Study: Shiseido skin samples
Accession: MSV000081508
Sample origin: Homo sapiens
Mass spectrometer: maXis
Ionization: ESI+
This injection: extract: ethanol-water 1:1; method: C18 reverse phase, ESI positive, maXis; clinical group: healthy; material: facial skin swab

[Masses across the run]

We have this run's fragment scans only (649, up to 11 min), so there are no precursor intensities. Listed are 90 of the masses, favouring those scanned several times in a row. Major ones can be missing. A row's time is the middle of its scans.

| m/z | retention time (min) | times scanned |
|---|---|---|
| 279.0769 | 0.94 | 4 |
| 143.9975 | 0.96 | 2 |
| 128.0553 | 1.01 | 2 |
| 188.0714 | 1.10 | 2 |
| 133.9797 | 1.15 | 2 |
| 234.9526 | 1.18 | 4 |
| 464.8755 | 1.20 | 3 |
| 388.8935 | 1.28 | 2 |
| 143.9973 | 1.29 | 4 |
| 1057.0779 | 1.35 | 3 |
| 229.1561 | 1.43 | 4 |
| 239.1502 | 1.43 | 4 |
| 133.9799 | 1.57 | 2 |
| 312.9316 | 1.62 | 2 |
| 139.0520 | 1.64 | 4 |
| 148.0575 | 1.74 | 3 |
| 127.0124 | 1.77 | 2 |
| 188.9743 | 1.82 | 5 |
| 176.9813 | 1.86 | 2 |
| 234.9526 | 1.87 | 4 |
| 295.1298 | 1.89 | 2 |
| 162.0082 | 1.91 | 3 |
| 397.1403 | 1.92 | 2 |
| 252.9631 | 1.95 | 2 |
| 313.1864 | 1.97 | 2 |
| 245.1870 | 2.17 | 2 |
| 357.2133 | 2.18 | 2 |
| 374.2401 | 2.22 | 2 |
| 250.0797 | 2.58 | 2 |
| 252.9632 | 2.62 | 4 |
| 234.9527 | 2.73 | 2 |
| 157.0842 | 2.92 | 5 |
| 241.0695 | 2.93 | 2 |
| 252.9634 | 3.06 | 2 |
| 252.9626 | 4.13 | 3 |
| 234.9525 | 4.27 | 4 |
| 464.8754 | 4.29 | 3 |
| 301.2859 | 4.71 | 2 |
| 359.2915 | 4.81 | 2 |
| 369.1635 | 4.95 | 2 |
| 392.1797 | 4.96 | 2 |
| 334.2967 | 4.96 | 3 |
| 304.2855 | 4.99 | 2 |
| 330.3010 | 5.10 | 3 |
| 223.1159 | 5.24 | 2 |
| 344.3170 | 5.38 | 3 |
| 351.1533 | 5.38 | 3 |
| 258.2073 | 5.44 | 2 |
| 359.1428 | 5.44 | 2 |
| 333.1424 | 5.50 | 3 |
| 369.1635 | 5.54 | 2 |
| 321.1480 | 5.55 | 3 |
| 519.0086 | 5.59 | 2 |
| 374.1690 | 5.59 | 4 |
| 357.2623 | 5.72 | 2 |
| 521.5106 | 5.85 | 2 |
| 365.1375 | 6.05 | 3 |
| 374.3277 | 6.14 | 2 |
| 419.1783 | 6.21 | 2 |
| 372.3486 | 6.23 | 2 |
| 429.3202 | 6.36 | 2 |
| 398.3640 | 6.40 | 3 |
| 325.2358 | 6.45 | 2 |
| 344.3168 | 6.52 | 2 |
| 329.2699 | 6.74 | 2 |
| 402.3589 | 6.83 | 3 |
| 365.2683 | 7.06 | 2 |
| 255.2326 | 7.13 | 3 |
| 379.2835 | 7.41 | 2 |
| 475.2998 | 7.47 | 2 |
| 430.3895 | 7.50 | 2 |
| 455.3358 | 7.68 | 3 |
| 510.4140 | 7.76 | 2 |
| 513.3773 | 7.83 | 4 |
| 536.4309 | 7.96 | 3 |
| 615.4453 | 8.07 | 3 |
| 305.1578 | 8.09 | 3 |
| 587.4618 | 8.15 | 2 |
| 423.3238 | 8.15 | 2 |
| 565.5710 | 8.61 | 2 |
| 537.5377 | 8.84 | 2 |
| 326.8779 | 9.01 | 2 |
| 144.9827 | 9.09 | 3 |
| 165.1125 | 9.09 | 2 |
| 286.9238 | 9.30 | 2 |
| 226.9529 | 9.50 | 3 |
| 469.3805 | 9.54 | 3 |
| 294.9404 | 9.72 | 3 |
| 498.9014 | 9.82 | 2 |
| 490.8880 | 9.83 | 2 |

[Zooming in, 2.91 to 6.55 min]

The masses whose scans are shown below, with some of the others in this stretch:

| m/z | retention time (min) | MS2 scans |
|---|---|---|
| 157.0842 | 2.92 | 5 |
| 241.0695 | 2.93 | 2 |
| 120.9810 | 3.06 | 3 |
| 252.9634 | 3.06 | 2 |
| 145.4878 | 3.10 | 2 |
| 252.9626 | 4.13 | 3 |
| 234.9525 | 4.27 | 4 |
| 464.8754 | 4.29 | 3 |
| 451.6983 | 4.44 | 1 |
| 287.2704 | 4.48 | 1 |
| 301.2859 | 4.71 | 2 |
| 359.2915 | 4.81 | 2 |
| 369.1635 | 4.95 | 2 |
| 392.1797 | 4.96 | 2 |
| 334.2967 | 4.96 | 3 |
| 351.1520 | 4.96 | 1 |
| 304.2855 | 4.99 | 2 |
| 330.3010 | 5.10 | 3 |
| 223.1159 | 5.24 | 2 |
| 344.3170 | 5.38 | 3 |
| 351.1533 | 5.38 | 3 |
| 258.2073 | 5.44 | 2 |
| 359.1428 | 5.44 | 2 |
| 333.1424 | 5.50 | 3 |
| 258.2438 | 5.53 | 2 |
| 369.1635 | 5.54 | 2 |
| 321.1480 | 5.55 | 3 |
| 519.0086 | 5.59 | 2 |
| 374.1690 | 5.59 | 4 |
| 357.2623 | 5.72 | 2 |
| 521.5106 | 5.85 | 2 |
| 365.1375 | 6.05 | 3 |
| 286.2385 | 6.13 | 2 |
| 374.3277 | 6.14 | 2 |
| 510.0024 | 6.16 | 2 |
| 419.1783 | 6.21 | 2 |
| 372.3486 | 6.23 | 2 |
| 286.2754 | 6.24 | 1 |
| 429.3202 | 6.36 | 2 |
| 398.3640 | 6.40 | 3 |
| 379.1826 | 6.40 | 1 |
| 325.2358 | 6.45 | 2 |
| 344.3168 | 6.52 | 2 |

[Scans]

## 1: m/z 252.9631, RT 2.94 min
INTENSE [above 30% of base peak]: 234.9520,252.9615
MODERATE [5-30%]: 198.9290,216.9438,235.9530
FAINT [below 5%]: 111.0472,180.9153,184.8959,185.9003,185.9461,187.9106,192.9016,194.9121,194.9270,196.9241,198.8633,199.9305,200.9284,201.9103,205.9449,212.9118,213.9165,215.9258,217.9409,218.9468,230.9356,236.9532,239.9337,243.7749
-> Reads as inorganic or metal-containing ion. Confidence 0.80.

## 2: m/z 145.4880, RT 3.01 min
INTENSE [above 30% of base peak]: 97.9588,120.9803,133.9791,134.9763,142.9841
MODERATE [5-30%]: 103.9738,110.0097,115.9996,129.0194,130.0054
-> Reads as inorganic or metal-containing ion. A better scan would help confirm this. Confidence 0.65.

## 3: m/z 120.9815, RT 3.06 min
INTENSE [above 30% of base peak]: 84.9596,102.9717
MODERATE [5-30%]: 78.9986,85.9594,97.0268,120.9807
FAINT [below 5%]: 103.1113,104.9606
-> Reads as inorganic or metal-containing ion. A better scan would help confirm this. Confidence 0.76.

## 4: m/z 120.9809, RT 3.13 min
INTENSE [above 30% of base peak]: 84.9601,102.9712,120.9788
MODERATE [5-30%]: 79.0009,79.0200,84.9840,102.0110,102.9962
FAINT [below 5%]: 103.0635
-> Reads as inorganic or metal-containing ion. A better scan would help confirm this. Confidence 0.76.

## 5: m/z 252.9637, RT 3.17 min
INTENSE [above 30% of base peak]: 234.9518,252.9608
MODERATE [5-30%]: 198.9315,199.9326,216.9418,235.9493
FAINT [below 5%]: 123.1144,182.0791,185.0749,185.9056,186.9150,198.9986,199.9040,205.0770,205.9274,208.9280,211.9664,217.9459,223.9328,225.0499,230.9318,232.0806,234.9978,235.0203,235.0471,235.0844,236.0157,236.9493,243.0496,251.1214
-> Reads as inorganic or metal-containing ion. Confidence 0.80.

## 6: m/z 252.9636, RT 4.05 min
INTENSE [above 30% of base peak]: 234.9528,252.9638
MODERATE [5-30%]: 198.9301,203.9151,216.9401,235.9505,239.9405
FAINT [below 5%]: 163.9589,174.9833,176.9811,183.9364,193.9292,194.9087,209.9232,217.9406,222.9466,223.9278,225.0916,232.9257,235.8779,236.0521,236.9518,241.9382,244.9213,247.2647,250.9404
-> Reads as inorganic or metal-containing ion. Confidence 0.80.

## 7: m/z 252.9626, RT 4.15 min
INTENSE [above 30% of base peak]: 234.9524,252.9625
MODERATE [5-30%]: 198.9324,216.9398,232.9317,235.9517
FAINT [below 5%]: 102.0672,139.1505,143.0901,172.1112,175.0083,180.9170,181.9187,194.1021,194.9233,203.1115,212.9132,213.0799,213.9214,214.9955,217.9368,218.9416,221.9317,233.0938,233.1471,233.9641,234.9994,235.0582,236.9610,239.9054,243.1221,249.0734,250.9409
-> Reads as inorganic or metal-containing ion. Confidence 0.80.

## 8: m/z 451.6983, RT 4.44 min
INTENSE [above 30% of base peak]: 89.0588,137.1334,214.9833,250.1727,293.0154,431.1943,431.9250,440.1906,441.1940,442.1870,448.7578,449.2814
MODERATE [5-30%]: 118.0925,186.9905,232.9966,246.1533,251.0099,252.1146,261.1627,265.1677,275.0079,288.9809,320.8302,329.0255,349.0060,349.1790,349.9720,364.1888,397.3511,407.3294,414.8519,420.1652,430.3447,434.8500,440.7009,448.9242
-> Fragments with one fitting formula: 137.1334 C10H17+, 89.0588 C4H9O2+. Possible markers: 89.0588 (polyethylene glycol unit). Formula: undetermined. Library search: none.

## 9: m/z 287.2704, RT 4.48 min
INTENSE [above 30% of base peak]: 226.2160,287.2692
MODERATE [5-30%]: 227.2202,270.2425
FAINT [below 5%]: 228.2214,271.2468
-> C16H35N2O2+; most likely C16H34N2O2 as [M+H]+. No structure assigned. Confidence 0.99.
Peak assignments: 226.2160 C14H28NO+ (C2H7NO lost); 270.2425 C16H32NO2+ (NH3 lost); 287.2692 precursor
Structure candidates for C16H34N2O2 [M+H]+, most likely first: 0.47 N-[2-(2-hydroxyethylamino)ethyl]dodecanamide, CCCCCCCCCCCC(=O)NCCNCCO; 0.05 N-(2-aminoethyl)-N-(2-hydroxyethyl)dodecanamide, CCCCCCCCCCCC(=O)N(CCN)CCO; 0.48 not listed

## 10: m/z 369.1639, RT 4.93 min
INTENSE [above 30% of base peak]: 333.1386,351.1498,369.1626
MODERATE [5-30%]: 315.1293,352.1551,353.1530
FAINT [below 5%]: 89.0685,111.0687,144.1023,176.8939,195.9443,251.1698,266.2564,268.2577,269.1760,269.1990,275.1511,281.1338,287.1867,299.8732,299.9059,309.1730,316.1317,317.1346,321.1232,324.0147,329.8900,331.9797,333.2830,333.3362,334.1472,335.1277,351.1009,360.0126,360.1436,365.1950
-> The ion is best explained as C21H22FN2O3+.
Peak assignments: 315.1293 C21H16FN2+ (3 H2O lost); 333.1386 C21H18FN2O+ (2 H2O lost); 351.1498 C21H20FN2O2+ (H2O lost); 369.1626 precursor

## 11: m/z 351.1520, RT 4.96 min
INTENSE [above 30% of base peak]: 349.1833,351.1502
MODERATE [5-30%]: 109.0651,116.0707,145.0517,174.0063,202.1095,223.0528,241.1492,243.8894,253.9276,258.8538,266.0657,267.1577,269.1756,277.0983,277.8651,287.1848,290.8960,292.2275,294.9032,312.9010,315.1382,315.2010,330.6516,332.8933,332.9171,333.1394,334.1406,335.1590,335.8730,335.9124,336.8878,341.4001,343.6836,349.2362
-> Mass differences fit H2O to 333.1394. Fragments with one fitting formula: 116.0707 C5H10NO2+. Formula: undetermined. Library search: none.

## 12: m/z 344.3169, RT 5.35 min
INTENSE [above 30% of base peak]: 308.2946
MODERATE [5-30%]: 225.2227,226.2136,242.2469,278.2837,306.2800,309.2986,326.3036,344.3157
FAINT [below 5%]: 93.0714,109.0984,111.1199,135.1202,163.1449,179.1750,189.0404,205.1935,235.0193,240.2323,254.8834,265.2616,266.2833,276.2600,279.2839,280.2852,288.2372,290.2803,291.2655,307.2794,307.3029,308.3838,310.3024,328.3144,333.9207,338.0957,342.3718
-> C20H42NO3+; most likely C20H41NO3 as [M+H]+. No structure assigned. Confidence 0.95.
Peak assignments: 225.2227 C15H29O+ (C5H13NO2 lost); 242.2469 C15H32NO+ (C5H10O2 lost); 278.2837 C19H36N+; 308.2946 C20H38NO+ (2 H2O lost); 326.3036 C20H40NO2+ (H2O lost); 344.3157 precursor

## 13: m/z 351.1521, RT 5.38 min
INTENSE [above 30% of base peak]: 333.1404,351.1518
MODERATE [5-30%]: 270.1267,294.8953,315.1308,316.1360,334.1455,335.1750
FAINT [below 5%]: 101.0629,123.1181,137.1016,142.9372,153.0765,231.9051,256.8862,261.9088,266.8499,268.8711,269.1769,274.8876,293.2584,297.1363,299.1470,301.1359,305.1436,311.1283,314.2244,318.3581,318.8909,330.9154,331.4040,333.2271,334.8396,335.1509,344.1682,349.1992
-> Mass differences fit H2O to 333.1404, 2 H2O to 315.1308. Fragments with one fitting formula: 123.1181 C9H15+. Ranked ion formulas (unconfirmed): C12H23N4O8+, score 0.20. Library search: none.

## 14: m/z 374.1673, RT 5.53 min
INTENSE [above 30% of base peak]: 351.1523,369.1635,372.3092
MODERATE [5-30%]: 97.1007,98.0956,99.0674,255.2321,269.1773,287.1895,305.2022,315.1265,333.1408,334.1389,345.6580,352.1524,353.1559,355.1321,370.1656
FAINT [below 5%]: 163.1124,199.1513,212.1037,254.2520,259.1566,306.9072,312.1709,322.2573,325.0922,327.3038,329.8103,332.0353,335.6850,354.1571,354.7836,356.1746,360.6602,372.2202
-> Fragments with one fitting formula: 98.0956 C6H12N+, 97.1007 C7H13+. Formula: undetermined. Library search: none.

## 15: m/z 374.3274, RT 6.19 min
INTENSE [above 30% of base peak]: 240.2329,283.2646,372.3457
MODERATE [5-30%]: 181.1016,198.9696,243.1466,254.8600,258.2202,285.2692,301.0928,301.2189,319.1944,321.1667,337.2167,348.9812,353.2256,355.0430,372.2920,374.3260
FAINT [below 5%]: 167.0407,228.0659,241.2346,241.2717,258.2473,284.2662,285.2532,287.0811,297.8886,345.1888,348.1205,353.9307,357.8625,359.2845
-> Tentative composition C21H44NO4+. Confidence 0.58.
Peak assignments: 240.2329 C15H30NO+ (C6H14O3 lost); 258.2202 C18H28N+; 283.2646 C18H35O2+ (C3H9NO2 lost); 374.3260 precursor

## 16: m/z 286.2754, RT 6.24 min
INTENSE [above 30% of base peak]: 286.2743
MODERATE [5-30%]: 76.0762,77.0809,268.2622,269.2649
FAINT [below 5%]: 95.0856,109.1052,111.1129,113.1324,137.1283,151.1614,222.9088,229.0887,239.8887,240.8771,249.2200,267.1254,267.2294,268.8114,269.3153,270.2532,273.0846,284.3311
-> C17H36NO2+; most likely C17H35NO2 as [M+H]+. No structure assigned. Confidence 0.96.
Peak assignments: 76.0762 C3H10NO+; 95.0856 C7H11+; 113.1324 C8H17+ (C9H19NO2 lost); 268.2622 C17H34NO+ (H2O lost); 286.2743 precursor
Structure candidates for C17H35NO2 [M+H]+, most likely first: 0.46 N-(2-hydroxypropyl)tetradecanamide, CCCCCCCCCCCCCC(=O)NCC(C)O; 0.54 not listed

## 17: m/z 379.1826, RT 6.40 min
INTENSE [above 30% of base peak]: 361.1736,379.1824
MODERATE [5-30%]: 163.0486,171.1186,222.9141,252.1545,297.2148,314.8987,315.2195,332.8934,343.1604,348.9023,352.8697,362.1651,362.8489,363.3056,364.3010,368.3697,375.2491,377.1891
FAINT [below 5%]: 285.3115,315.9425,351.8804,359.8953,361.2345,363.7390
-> Mass differences fit H2O to 361.1736, 2 H2O to 343.1604. Formula: undetermined. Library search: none.

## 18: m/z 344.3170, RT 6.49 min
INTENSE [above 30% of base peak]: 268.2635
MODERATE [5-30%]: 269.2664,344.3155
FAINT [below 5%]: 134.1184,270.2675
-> C20H42NO3+; most likely C20H41NO3 as [M+H]+. No structure assigned. Confidence 0.99.
Peak assignments: 268.2635 C17H34NO+ (C3H8O2 lost); 344.3155 precursor
Structure candidates for C20H41NO3 [M+H]+, most likely first: 0.10 N-[3-(2-methoxyethoxy)propyl]tetradecanamide, CCCCCCCCCCCCCC(=O)NCCCOCCOC; 0.90 not listed

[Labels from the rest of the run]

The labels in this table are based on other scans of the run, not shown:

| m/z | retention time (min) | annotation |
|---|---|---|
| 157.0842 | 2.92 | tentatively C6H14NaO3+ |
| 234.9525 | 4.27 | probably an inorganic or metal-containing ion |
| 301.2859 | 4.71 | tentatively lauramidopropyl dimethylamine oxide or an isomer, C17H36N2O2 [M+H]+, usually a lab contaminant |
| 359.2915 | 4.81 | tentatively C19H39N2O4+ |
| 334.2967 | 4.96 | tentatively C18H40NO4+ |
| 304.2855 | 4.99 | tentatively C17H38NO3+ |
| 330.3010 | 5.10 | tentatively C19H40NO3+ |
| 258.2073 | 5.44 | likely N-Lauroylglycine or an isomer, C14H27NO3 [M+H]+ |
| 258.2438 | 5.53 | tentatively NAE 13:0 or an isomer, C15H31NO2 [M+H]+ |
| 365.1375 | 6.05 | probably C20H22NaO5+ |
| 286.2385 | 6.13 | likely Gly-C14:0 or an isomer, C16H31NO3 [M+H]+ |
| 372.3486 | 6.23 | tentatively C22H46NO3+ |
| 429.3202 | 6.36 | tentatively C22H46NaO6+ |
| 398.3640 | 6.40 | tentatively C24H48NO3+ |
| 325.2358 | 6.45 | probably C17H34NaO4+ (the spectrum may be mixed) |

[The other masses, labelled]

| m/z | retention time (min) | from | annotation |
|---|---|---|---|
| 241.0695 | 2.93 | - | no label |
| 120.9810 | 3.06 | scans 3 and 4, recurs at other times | probably an inorganic or metal-containing ion (perhaps background, or a peak's tail) |
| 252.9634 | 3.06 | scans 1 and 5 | probably an inorganic or metal-containing ion |
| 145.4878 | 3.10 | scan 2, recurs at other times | probably an inorganic or metal-containing ion (perhaps background, or a peak's tail) |
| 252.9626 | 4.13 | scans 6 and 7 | probably an inorganic or metal-containing ion |
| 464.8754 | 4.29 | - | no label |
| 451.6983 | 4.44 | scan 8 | no label |
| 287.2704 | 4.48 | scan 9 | probably C16H34N2O2 [M+H]+ |
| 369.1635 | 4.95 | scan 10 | C21H22FN2O3+ |
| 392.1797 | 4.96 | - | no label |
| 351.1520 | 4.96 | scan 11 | no label |
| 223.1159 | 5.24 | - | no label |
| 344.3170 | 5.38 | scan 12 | probably C20H41NO3 [M+H]+ |
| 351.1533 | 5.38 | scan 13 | no label |
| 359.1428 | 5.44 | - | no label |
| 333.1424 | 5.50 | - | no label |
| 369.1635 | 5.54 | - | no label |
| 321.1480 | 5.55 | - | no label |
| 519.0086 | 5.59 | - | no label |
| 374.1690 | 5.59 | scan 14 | no label |
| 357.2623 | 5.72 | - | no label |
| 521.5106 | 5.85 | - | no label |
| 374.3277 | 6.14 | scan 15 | tentatively C21H44NO4+ |
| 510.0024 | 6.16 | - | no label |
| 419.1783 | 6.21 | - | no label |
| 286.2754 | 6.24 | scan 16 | probably C17H35NO2 [M+H]+ |
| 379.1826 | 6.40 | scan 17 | no label |
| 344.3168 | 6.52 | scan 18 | probably C20H41NO3 [M+H]+ |